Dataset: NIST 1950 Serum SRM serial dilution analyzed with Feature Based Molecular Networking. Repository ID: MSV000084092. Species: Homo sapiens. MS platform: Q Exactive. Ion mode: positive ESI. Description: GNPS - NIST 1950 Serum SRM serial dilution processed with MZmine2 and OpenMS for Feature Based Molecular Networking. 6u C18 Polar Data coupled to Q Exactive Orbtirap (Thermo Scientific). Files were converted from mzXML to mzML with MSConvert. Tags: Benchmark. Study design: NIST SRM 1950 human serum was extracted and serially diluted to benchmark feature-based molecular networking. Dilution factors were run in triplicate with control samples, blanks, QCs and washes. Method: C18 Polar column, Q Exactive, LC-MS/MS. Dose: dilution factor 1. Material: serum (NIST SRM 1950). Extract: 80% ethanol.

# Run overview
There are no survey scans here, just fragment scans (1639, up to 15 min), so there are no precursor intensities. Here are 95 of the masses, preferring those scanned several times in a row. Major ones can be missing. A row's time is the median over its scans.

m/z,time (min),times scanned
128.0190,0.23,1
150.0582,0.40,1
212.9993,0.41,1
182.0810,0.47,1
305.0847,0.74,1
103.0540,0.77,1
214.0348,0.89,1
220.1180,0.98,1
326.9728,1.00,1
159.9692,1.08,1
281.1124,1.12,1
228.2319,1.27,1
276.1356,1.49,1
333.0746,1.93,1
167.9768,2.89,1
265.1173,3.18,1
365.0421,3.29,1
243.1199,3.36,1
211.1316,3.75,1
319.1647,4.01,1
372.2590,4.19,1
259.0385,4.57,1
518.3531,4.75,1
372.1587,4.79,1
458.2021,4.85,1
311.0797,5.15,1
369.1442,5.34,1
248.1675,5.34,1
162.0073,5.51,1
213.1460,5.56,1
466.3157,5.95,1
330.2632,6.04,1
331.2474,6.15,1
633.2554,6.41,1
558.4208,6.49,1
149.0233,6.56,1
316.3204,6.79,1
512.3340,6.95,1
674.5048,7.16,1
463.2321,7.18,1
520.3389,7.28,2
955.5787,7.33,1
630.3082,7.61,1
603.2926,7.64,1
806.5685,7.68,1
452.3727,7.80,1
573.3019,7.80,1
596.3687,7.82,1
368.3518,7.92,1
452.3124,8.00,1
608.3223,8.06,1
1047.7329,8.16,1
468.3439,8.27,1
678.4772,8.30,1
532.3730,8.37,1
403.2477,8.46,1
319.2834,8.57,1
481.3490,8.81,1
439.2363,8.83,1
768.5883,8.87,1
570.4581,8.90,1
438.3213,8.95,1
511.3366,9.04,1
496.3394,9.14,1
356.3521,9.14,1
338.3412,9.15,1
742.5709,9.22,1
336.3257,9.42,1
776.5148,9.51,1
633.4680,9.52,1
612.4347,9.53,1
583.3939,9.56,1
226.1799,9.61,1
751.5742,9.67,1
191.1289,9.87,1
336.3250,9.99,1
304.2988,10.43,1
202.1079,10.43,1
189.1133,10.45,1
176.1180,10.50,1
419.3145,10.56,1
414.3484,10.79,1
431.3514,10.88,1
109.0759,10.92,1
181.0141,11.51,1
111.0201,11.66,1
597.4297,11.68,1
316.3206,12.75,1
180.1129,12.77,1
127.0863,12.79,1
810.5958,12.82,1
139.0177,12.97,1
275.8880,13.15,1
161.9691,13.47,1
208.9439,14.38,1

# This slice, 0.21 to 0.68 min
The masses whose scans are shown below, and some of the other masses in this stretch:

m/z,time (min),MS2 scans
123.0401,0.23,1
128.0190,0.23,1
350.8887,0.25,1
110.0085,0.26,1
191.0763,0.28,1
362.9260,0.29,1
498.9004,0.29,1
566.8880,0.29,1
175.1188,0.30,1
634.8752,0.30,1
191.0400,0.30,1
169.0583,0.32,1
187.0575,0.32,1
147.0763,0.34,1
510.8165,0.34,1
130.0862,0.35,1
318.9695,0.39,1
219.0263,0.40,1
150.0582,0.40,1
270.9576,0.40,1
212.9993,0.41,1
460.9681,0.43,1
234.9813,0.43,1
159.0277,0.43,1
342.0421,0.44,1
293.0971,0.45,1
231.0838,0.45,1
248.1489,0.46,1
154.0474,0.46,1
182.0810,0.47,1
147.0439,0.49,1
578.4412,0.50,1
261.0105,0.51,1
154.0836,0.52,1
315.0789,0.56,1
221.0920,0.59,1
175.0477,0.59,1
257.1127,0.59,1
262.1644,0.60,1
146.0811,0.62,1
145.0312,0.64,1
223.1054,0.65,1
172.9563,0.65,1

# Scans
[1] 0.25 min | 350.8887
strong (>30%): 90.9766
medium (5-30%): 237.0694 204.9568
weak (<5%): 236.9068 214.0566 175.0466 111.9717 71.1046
Likely inorganic or metal-containing ion. Confidence 0.65.

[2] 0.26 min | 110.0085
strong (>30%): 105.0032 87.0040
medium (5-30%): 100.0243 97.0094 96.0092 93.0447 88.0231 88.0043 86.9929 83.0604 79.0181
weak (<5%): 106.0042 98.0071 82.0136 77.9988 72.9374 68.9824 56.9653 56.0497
Likely magnesium adduct ion: MgC3H4NO2+. Confidence 0.94.

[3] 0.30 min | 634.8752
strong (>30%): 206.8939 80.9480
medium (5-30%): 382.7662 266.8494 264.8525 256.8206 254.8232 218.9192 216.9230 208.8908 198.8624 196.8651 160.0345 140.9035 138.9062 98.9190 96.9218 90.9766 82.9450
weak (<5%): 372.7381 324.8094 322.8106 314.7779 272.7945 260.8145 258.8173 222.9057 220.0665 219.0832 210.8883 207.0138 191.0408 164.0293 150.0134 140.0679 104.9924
Likely salt cluster ion. Confidence 0.80.

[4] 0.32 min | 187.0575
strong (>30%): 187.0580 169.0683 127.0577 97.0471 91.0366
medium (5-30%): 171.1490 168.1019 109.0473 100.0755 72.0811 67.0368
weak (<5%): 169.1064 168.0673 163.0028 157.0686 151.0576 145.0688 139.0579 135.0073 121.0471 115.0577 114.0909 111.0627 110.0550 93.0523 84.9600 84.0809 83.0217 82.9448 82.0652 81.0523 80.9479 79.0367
Ion formula probably C6H12NaO5+. The call may need more than this one scan.

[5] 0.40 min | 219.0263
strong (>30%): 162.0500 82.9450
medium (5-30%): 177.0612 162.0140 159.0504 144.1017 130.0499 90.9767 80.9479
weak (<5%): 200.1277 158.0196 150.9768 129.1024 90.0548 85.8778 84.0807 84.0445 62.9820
By mass alone: 130.0499 C5H8NO3+.

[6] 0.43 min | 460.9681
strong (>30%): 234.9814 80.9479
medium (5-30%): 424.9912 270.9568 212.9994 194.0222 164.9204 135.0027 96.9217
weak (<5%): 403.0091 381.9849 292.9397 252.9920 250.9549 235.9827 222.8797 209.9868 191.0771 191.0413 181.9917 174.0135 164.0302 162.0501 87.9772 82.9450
Likely inorganic or metal-containing ion. Confidence 0.80.

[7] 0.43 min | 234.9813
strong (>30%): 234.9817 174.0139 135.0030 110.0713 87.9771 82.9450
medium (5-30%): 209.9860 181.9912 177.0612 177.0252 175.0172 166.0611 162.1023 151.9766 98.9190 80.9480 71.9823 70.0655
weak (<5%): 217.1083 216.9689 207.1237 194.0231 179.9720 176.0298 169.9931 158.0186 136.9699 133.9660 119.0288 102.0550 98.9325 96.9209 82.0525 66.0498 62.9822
Unknown.

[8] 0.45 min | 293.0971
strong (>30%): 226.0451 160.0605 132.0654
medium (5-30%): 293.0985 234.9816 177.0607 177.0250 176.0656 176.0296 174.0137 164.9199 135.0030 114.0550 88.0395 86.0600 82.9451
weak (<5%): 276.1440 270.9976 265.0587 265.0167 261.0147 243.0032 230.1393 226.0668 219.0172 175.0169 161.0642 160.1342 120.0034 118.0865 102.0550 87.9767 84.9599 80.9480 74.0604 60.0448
[M+H]+ of C10H16N2O8; best candidate, uncertain: EDTA, O=C(O)CN(CCN(CC(=O)O)CC(=O)O)CC(=O)O. Confidence 0.53.
Assigned peaks:
  86.0600: C4H8NO+
  88.0395: C3H6NO2+
  114.0550: C5H8NO2+ loss of C5H9NO6
  132.0654: C5H10NO3+ loss of C5H7NO5
  135.0030: C2H3N2O5+ loss of C8H14O3
  160.0605: C6H10NO4+ loss of C4H7NO4
  293.0985: C10H17N2O8+ (precursor)
Possible structures for C10H16N2O8 [M+H]+ (probability):
  EDTA, O=C(O)CN(CCN(CC(=O)O)CC(=O)O)CC(=O)O (0.53)
  CC(=O)ON(CCN(CC(=O)O)CC(=O)O)CC(=O)O (0.05)
  O=CC(O)N(CCN(CC(=O)O)CC(=O)O)CC(=O)O (0.05)
  CN(CCN(C)C(C(=O)O)C(=O)O)C(C(=O)O)C(=O)O (0.04)
  O=COCN(CCN(COC=O)CC(=O)O)CC(=O)O (0.04)
  not listed (0.29)

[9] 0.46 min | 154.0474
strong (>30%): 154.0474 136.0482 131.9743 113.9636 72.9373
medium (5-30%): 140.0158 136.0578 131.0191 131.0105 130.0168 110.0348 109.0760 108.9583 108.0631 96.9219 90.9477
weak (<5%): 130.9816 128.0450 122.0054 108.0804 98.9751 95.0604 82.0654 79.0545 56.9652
By mass alone: 110.0348 C4H4N3O+.

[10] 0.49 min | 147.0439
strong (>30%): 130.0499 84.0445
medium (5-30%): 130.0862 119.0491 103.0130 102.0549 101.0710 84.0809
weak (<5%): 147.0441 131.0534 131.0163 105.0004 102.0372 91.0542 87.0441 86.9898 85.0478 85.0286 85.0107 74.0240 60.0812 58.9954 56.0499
Precursor loses CO to 119.0491. By mass alone: 84.0809 C5H10N+, 84.0445 C4H6NO+. Commonly read as 84.0809 (lysine or pipecolate immonium), 84.0445 (glutamate or glutamine fragment), though other structures fit.

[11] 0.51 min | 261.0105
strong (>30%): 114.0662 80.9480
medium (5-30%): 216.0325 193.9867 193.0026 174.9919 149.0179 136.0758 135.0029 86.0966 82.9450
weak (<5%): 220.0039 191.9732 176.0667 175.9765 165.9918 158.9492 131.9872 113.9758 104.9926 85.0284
Precursor loses C6H12O6 to 80.9480.

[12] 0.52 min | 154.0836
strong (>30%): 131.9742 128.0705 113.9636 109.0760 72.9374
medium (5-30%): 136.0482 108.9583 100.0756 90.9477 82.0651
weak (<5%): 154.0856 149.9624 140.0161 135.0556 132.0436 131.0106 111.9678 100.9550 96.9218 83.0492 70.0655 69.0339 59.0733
By mass alone: 109.0760 C6H9N2+, 100.0756 C5H10NO+, 82.0651 C5H8N+.

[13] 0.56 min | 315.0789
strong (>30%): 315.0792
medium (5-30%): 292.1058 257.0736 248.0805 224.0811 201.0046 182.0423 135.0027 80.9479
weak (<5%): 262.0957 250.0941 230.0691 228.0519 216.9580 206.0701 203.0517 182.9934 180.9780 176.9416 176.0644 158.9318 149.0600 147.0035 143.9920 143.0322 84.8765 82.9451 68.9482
Ion formula probably C10H16N2NaO8+.

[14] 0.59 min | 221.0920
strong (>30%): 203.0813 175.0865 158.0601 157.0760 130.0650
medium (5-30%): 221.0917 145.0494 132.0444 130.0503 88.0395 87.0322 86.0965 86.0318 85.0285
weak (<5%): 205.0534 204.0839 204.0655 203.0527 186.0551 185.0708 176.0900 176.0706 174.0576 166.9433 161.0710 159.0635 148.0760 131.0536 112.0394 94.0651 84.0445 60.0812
[M+H]+ of C11H12N2O3; best candidate, uncertain: Oxindolylalanine, NC(CC1C(=O)Nc2ccccc21)C(=O)O. Confidence 0.61.
Assigned peaks:
  85.0285: C4H5O2+ loss of C7H8N2O
  88.0395: C3H6NO2+ loss of C8H7NO
  130.0503: C5H8NO3+ loss of C6H5N
  130.0650: C9H8N+ loss of C2H5NO3
  132.0444: C8H6NO+ loss of C3H7NO2
  157.0760: C10H9N2+ loss of CH2O2 + H2O
  158.0601: C10H8NO+ loss of CH5NO2
  175.0865: C10H11N2O+ loss of CH2O2
  203.0813: C11H11N2O2+ loss of H2O
  221.0917: C11H13N2O3+ (precursor)
Possible structures for C11H12N2O3 [M+H]+ (probability):
  Oxindolylalanine, NC(CC1C(=O)Nc2ccccc21)C(=O)O (0.61)
  O=C(O)C1CC2c3ccccc3NOC2N1 (0.04)
  2-(3-amino-2-oxo-3,4-dihydro-1H-quinolin-4-yl)acetic acid, NC1C(=O)Nc2ccccc2C1CC(=O)O (0.04)
  O=C(O)C1CC2(O)c3ccccc3NC2N1 (0.03)
  not listed (0.28)

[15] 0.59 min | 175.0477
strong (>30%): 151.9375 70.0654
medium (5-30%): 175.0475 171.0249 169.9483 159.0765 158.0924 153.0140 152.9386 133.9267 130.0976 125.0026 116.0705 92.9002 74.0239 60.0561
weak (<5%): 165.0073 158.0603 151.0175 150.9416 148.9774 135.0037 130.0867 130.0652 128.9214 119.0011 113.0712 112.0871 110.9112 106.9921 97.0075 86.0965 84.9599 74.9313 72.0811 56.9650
The ion is C7H8N2NaO2+. This ion alone may not settle the call. Some main peaks are unassigned, so the spectrum may be mixed.

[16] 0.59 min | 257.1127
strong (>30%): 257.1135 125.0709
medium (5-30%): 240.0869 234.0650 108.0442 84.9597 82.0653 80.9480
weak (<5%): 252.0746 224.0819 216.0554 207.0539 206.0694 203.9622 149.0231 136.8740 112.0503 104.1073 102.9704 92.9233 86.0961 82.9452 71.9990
C11H17N2O5+; most likely C11H16N2O5 as [M+H]+. No structure assigned. Confidence 0.88.
Assigned peaks:
  82.0653: C5H8N+ loss of C6H9NO5
  108.0442: C6H6NO+ loss of C5H11NO4
  125.0709: C6H9N2O+ loss of C5H8O4
  240.0869: C11H14NO5+ loss of NH3
  257.1135: C11H17N2O5+ (precursor)
Possible structures for C11H16N2O5 [M+H]+ (probability):
  1-(beta-Ribofuranosyl)-1,4-dihydronicotinamide, NC(=O)C1=CN(C2OC(CO)C(O)C2O)C=CC1 (0.50)
  not listed (0.50)

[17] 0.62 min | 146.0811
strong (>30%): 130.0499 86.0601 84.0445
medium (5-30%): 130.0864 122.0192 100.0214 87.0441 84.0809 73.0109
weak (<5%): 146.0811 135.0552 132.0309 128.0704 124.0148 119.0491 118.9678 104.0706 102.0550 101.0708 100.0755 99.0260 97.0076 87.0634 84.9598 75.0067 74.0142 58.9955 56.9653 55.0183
[M+H]+ of C6H11NO3, probably 4-acetamidobutanoate, CC(=O)NCCCC(=O)O. Confidence 0.80. Likely class: Carboxylic acids and derivatives.
Assigned peaks:
  84.0445: C4H6NO+ loss of C2H6O2
  84.0809: C5H10N+ loss of CH2O3
  86.0601: C4H8NO+ (piece *CCNC(C)=O)
  87.0441: C4H7O2+ (piece *CCCC(=O)O)
  130.0499: C5H8NO3+ loss of CH4
  146.0811: C6H12NO3+ (precursor)
Possible structures for C6H11NO3 [M+H]+ (probability):
  4-acetamidobutanoate, CC(=O)NCCCC(=O)O (0.80)
  not listed (0.20)

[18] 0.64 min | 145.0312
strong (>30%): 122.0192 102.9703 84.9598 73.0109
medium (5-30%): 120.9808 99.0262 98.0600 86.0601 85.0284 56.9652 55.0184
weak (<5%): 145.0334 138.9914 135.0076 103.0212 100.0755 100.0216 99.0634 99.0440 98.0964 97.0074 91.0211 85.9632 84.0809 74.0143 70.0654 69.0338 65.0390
Ion formula probably C6H9O2S+. The call may need more than this one scan. Some main peaks are unassigned, so the spectrum may be mixed.

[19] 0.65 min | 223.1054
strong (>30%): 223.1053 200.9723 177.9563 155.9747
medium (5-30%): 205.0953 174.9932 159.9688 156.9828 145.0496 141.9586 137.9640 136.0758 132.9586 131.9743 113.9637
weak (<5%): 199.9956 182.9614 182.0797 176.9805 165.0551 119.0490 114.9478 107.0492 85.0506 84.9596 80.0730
Precursor loses H2O to 205.0953.

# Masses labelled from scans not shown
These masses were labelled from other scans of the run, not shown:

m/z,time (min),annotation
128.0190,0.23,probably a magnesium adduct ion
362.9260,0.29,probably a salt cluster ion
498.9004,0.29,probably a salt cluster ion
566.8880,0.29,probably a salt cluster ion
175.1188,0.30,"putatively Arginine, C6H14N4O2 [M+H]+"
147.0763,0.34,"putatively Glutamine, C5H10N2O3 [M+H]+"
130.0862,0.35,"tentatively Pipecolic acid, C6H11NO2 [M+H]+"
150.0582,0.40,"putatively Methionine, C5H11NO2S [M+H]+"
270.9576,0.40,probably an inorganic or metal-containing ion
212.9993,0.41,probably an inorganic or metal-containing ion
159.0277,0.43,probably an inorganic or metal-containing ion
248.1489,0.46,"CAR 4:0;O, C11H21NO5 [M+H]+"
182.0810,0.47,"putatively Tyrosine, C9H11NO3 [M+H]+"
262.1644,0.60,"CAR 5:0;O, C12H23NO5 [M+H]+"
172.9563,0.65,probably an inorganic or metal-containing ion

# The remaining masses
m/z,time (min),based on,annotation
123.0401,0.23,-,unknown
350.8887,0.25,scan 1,probably an inorganic or metal-containing ion
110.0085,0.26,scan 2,probably a magnesium adduct ion
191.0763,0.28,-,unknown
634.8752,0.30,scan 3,probably a salt cluster ion
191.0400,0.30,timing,probably [M+2Na-H]+ of the molecule that gives 147.0763 (putatively Glutamine)
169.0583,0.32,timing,probably [M+Na]+ of the molecule that gives 147.0763 (putatively Glutamine)
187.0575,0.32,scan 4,tentatively C6H12NaO5+
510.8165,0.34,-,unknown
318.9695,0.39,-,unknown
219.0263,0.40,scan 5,unknown
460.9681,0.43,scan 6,probably an inorganic or metal-containing ion
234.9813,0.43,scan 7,unknown
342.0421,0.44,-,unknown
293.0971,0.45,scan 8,"tentatively EDTA, C10H16N2O8 [M+H]+, usually a lab contaminant"
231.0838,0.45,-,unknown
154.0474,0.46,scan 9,unknown
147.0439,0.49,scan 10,unknown
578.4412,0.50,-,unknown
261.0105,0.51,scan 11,unknown
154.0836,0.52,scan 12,unknown
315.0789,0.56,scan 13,tentatively C10H16N2NaO8+
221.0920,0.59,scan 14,"tentatively Oxindolylalanine, C11H12N2O3 [M+H]+"
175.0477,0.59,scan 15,probably C7H8N2NaO2+ (the spectrum may be mixed)
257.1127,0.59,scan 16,probably C11H16N2O5 [M+H]+
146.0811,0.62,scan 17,"likely 4-acetamidobutanoate, C6H11NO3 [M+H]+"
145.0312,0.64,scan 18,tentatively C6H9O2S+ (the spectrum may be mixed)
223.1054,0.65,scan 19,unknown

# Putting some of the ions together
- At 0.34 min, 3 masses probably come from one molecule, putatively Glutamine (C5H10N2O3): 147.0763 [M+H]+, 169.0583 [M+Na]+ and 191.0400 [M+2Na-H]+.